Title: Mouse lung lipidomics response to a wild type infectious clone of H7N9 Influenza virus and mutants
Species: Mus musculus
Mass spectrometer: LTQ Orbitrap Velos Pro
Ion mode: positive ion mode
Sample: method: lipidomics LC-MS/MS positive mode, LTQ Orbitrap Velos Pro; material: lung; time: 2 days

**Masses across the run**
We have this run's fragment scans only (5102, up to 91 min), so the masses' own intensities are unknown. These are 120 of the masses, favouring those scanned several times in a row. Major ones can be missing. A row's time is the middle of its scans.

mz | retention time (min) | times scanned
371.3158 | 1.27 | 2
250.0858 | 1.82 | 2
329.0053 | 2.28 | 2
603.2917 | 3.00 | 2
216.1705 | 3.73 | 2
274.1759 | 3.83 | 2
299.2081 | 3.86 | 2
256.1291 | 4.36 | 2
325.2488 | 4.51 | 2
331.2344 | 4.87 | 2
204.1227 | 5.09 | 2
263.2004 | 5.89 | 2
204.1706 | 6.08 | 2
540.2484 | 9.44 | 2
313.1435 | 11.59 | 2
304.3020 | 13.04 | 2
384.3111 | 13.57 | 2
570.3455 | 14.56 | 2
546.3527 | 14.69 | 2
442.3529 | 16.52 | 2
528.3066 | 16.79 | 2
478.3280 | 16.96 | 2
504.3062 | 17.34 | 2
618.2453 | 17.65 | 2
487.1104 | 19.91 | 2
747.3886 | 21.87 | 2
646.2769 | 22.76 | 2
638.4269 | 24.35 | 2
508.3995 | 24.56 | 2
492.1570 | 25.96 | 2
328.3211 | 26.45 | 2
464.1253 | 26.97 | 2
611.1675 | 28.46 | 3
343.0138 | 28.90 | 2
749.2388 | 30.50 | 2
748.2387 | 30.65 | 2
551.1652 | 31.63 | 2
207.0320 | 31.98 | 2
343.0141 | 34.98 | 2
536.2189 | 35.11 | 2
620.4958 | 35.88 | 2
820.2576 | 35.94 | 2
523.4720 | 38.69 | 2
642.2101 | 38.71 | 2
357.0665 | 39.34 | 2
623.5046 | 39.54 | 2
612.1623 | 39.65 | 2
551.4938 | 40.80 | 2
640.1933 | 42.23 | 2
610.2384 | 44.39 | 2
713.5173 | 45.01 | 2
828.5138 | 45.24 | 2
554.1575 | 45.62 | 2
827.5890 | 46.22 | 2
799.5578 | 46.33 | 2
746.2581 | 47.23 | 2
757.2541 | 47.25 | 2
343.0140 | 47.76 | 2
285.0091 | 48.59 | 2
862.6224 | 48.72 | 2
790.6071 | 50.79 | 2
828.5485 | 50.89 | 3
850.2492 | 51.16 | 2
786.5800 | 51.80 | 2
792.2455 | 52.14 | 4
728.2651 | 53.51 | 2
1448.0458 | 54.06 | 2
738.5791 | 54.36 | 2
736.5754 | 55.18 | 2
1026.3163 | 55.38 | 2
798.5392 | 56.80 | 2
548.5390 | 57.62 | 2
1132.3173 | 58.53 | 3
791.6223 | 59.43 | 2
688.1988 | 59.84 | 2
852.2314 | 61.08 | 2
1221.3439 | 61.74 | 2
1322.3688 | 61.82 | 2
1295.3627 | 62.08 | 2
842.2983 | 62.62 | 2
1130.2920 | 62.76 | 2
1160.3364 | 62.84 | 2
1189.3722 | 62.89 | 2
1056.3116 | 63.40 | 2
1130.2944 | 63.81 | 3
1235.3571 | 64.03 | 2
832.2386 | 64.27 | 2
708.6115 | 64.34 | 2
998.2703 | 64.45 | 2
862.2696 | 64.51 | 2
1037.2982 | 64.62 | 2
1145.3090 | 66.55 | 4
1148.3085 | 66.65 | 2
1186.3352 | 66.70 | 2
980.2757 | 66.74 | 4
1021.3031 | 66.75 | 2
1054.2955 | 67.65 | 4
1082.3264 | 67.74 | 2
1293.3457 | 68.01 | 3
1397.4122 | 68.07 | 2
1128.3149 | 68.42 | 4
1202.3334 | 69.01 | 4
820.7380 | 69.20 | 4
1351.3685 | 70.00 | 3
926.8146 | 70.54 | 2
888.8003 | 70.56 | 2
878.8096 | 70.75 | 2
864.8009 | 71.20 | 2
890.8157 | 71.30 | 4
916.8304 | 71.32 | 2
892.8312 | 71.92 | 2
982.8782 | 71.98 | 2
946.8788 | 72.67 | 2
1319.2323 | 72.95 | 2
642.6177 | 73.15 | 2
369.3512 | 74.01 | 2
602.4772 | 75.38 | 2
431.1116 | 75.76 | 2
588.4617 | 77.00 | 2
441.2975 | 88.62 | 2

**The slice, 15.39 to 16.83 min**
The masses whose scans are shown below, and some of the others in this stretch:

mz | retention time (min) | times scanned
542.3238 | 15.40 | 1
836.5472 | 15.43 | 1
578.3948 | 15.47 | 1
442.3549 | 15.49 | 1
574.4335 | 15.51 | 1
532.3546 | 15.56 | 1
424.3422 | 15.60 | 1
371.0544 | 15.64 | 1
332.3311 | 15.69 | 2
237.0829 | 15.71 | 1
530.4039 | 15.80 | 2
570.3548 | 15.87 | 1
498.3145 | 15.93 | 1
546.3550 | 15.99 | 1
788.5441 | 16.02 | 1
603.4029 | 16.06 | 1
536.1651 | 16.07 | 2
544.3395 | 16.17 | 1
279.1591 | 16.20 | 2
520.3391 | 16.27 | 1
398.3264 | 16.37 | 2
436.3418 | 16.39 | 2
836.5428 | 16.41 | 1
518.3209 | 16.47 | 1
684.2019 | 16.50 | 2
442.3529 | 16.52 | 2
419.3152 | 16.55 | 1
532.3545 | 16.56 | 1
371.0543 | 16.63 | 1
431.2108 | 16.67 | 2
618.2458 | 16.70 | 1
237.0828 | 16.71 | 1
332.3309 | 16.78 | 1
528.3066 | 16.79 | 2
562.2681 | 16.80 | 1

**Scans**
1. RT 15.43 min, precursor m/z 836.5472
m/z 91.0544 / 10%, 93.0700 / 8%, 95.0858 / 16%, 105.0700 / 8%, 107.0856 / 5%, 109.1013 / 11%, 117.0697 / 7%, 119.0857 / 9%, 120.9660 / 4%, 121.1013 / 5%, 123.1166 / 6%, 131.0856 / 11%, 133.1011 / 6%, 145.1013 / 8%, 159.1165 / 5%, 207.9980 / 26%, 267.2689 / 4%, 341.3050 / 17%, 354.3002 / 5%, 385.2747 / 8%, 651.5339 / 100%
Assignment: Low-mass fragments fit 159.1165 C12H15+, 145.1013 C11H13+, 133.1011 C10H13+, 131.0856 C10H11+, 123.1166 C9H15+, 121.1013 C9H13+, 119.0857 C9H11+, 117.0697 C9H9+, 109.1013 C8H13+, 107.0856 C8H11+, 105.0700 C8H9+, 95.0858 C7H11+, 93.0700 C7H9+, 91.0544 C7H7+.

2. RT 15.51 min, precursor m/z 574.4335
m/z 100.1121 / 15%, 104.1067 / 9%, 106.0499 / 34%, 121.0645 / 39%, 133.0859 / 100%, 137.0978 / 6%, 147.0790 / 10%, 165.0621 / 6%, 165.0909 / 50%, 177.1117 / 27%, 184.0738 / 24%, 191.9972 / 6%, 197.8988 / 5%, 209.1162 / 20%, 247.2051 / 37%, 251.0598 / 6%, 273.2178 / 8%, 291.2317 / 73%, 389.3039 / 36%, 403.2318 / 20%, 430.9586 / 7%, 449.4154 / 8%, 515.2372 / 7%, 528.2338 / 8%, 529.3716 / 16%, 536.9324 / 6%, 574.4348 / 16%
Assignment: Best ion formula, uncertain: C31H60NO8+. Confidence 0.56.
Peak formulas, by exact mass:
  m/z 121.0645 C8H9O+
  m/z 165.0909 C10H13O2+
  m/z 247.2051 C17H27O+
  m/z 291.2317 C19H31O2+
  m/z 403.2318 C20H35O8+
  m/z 529.3716 C29H53O8+ (C2H7N lost)
  m/z 574.4348 precursor

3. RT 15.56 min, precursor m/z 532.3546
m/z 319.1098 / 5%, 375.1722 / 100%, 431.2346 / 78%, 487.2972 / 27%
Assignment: Precursor loses C2H7N to 487.2972. Formula candidates: C31H51NO4P+ 0.40.

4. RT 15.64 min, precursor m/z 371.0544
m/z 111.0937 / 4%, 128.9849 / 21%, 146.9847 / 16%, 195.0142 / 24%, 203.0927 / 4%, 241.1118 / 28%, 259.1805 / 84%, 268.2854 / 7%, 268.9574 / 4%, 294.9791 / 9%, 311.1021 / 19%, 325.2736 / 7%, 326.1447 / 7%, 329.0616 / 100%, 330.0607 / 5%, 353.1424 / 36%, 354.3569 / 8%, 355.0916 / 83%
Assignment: Reads as metal adduct ion. A better scan would help confirm this. Confidence 0.72.

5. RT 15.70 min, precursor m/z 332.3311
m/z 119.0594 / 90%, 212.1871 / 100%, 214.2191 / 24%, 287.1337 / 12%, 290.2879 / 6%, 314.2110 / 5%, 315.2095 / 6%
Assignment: The ion is C23H42N+. A better scan would help confirm this. Some main peaks are unassigned, so the spectrum may be mixed.

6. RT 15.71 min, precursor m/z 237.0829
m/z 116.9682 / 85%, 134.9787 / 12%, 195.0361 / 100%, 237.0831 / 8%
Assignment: Reads as inorganic or metal-containing ion. Confidence 0.93.

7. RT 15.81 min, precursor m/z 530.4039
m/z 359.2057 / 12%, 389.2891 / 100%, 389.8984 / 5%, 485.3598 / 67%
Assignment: Best ion formula, uncertain: C29H56NO7+. A better scan would help confirm this. Confidence 0.76.
Peak formulas, by exact mass:
  m/z 359.2057 C18H31O7+
  m/z 389.2891 C21H41O6+

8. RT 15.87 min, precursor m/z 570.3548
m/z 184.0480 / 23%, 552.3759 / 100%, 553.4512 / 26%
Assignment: The ion is C30H53NO7P+. A better scan would help confirm this. Some main peaks are unassigned, so the spectrum may be mixed.

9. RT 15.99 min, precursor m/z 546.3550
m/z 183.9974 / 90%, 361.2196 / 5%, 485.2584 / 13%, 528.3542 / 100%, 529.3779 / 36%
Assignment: Best ion formula, uncertain: C28H53NO7P+. A better scan would help confirm this. Some main peaks are unassigned, so the spectrum may be mixed.

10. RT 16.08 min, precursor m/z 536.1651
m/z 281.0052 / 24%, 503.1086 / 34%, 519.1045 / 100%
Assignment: Reads as siloxane background ion. A better scan would help confirm this. Confidence 0.93.

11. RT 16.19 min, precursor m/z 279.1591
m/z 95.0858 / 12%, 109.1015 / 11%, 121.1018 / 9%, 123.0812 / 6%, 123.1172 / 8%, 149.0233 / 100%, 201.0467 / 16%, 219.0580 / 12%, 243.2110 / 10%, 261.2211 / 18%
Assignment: Likely formula C16H22O4 ([M+H]+, ion C16H23O4+). Confidence 0.99. Class: Benzene and substituted derivatives.
Peak formulas, by exact mass:
  m/z 95.0858 C7H11+
  m/z 109.1015 C8H13+
  m/z 121.1018 C9H13+
  m/z 123.0812 C8H11O+
  m/z 123.1172 C9H15+
  m/z 149.0233 C8H5O3+

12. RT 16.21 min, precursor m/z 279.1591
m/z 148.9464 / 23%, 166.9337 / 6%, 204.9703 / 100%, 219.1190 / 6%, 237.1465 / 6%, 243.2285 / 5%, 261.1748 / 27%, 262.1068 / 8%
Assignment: The ion is C16H23O4+. A better scan would help confirm this. Some main peaks are unassigned, so the spectrum may be mixed.

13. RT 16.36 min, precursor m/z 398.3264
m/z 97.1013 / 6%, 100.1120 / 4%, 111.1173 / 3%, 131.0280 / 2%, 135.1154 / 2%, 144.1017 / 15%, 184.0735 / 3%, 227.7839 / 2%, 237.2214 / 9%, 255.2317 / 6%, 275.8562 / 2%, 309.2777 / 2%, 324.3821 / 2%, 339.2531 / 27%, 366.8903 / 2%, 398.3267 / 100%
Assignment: The ion is C23H44NO4+. Confidence 1.00. Class: Fatty Acyls.
Peak formulas, by exact mass:
  m/z 97.1013 C7H13+
  m/z 100.1120 C6H14N+
  m/z 111.1173 C8H15+
  m/z 144.1017 C7H14NO2+
  m/z 237.2214 C16H29O+
  m/z 255.2317 C16H31O2+
  m/z 309.2777 C20H37O2+ (C3H7NO2 lost)
  m/z 339.2531 C20H35O4+ (C3H9N lost)
  m/z 398.3267 precursor

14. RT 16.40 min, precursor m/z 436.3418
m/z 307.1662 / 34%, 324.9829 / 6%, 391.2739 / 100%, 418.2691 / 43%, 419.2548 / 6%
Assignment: Best ion formula, uncertain: C26H46NO4+.

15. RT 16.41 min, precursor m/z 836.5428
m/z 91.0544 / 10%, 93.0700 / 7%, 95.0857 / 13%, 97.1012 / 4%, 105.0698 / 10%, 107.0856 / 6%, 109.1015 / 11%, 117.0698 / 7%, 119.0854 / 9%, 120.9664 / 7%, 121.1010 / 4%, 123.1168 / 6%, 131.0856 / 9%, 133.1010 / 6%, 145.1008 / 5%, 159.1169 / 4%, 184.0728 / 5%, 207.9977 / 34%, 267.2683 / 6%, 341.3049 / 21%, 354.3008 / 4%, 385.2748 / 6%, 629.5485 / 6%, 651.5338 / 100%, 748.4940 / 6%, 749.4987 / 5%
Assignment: Level 3: PS 40:6 | C46H78NO10P | [M+H]+.
Peak formulas, by exact mass:
  m/z 91.0544 C7H7+
  m/z 93.0700 C7H9+
  m/z 95.0857 C7H11+
  m/z 97.1012 C7H13+
  m/z 105.0698 C8H9+
  m/z 107.0856 C8H11+
  m/z 109.1015 C8H13+
  m/z 117.0698 C9H9+
  m/z 119.0854 C9H11+
  m/z 121.1010 C9H13+
  m/z 123.1168 C9H15+
  m/z 131.0856 C10H11+
  m/z 133.1010 C10H13+
  m/z 145.1008 C11H13+
  m/z 159.1169 C12H15+
  m/z 267.2683 C18H35O+
  m/z 341.3049 C21H41O3+
  m/z 354.3008 C21H40NO3+
  m/z 385.2748 C25H37O3+
  m/z 629.5485 C41H73O4+
  m/z 748.4940 C42H71NO8P+ (C4H8O2 lost)

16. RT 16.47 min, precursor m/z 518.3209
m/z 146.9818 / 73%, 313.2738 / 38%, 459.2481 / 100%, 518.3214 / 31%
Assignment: Likely formula C24H50NO7P ([M+Na]+, ion C24H50NNaO7P+). Confidence 1.00. Class: Glycerophospholipids.
Peak formulas, by exact mass:
  m/z 146.9818 C2H5NaO4P+
  m/z 313.2738 C19H37O3+
  m/z 459.2481 C21H41NaO7P+ (C3H9N lost)
  m/z 518.3214 precursor

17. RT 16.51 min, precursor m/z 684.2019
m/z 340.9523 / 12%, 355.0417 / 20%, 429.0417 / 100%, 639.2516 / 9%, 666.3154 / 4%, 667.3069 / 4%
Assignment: Reads as siloxane background ion. A better scan would help confirm this. Confidence 0.93.

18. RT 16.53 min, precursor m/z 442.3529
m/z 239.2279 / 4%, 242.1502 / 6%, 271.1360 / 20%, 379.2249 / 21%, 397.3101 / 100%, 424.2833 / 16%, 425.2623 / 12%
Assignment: Best ion formula, uncertain: C25H48NO5+. A better scan would help confirm this. Some main peaks are unassigned, so the spectrum may be mixed.

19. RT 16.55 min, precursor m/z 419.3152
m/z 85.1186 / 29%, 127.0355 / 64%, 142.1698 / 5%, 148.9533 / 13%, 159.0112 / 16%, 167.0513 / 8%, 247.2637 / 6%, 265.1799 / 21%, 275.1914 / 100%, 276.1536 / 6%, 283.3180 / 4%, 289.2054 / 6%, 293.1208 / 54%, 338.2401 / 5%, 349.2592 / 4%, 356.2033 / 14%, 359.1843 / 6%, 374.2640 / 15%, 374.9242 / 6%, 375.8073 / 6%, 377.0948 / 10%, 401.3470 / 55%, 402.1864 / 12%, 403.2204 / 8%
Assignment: Best ion formula, uncertain: C26H43O4+. A better scan would help confirm this. Some main peaks are unassigned, so the spectrum may be mixed.

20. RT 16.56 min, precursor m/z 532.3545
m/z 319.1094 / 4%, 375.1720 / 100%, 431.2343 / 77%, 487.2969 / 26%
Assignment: Precursor loses C2H7N to 487.2969. Formula candidates: C31H51NO4P+ 0.36.

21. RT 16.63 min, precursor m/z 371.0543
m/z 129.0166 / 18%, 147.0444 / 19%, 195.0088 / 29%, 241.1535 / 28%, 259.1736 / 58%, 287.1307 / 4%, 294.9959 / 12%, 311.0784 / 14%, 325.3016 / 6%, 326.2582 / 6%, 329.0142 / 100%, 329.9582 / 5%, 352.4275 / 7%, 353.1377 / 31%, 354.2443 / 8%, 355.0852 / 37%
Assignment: Reads as metal adduct ion. A better scan would help confirm this. Confidence 0.75.

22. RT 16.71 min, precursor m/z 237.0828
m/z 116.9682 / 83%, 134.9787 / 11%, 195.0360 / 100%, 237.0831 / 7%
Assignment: Reads as inorganic or metal-containing ion. Confidence 0.93.

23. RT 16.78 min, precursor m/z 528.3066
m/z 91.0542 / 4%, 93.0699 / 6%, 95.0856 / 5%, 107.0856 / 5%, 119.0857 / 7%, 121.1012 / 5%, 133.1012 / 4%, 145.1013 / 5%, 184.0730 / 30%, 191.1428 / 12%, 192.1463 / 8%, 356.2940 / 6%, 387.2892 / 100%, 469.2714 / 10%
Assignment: The ion is C27H47NO7P+. Confidence 1.00. Class: Glycerophospholipids.
Peak formulas, by exact mass:
  m/z 91.0542 C7H7+
  m/z 93.0699 C7H9+
  m/z 95.0856 C7H11+
  m/z 107.0856 C8H11+
  m/z 119.0857 C9H11+
  m/z 121.1012 C9H13+
  m/z 133.1012 C10H13+
  m/z 145.1013 C11H13+
  m/z 184.0730 C5H15NO4P+
  m/z 191.1428 C13H19O+
  m/z 356.2940 C24H38NO+
  m/z 387.2892 C25H39O3+
  m/z 469.2714 C25H42O6P+ (C2H5NO lost)

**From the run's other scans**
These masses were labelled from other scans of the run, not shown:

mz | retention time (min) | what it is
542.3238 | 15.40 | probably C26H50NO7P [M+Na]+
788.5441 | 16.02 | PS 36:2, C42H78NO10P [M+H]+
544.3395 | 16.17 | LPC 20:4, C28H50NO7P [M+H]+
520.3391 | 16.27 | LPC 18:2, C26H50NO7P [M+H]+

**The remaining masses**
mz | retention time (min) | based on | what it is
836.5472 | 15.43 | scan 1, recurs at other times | unknown (perhaps background, or a peak's tail)
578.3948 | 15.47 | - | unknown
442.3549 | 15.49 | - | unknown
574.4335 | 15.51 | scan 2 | tentatively C31H60NO8+
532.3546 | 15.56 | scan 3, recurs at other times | unknown (perhaps background, or a peak's tail)
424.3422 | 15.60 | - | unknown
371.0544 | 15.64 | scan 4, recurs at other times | probably a metal adduct ion (perhaps background, or a peak's tail)
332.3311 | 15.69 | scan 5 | probably C23H42N+ (the spectrum may be mixed)
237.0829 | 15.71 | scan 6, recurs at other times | probably an inorganic or metal-containing ion (perhaps background, or a peak's tail)
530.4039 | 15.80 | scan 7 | tentatively C29H56NO7+
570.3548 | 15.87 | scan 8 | probably C30H53NO7P+ (the spectrum may be mixed)
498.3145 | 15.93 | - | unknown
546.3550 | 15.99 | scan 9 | tentatively C28H53NO7P+ (the spectrum may be mixed)
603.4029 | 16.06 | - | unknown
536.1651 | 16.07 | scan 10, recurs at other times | probably a siloxane background ion (perhaps background, or a peak's tail)
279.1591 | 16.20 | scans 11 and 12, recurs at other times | probably C16H22O4 [M+H]+ (perhaps background, or a peak's tail)
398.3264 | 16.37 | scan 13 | C23H44NO4+
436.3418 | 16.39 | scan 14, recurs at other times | tentatively C26H46NO4+ (perhaps background, or a peak's tail)
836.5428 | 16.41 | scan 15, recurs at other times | PS 40:6, C46H78NO10P [M+H]+ (perhaps background, or a peak's tail)
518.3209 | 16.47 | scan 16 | probably C24H50NO7P [M+Na]+
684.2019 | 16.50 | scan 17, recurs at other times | probably a siloxane background ion (perhaps background, or a peak's tail)
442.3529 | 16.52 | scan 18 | tentatively C25H48NO5+ (the spectrum may be mixed)
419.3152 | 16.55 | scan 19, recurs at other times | tentatively C26H43O4+ (the spectrum may be mixed) (perhaps background, or a peak's tail)
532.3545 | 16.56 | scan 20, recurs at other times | unknown (perhaps background, or a peak's tail)
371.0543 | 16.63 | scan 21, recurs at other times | probably a metal adduct ion (perhaps background, or a peak's tail)
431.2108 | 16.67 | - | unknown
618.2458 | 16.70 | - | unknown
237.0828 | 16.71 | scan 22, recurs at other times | probably an inorganic or metal-containing ion (perhaps background, or a peak's tail)
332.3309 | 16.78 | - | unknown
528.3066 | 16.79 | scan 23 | C27H47NO7P+
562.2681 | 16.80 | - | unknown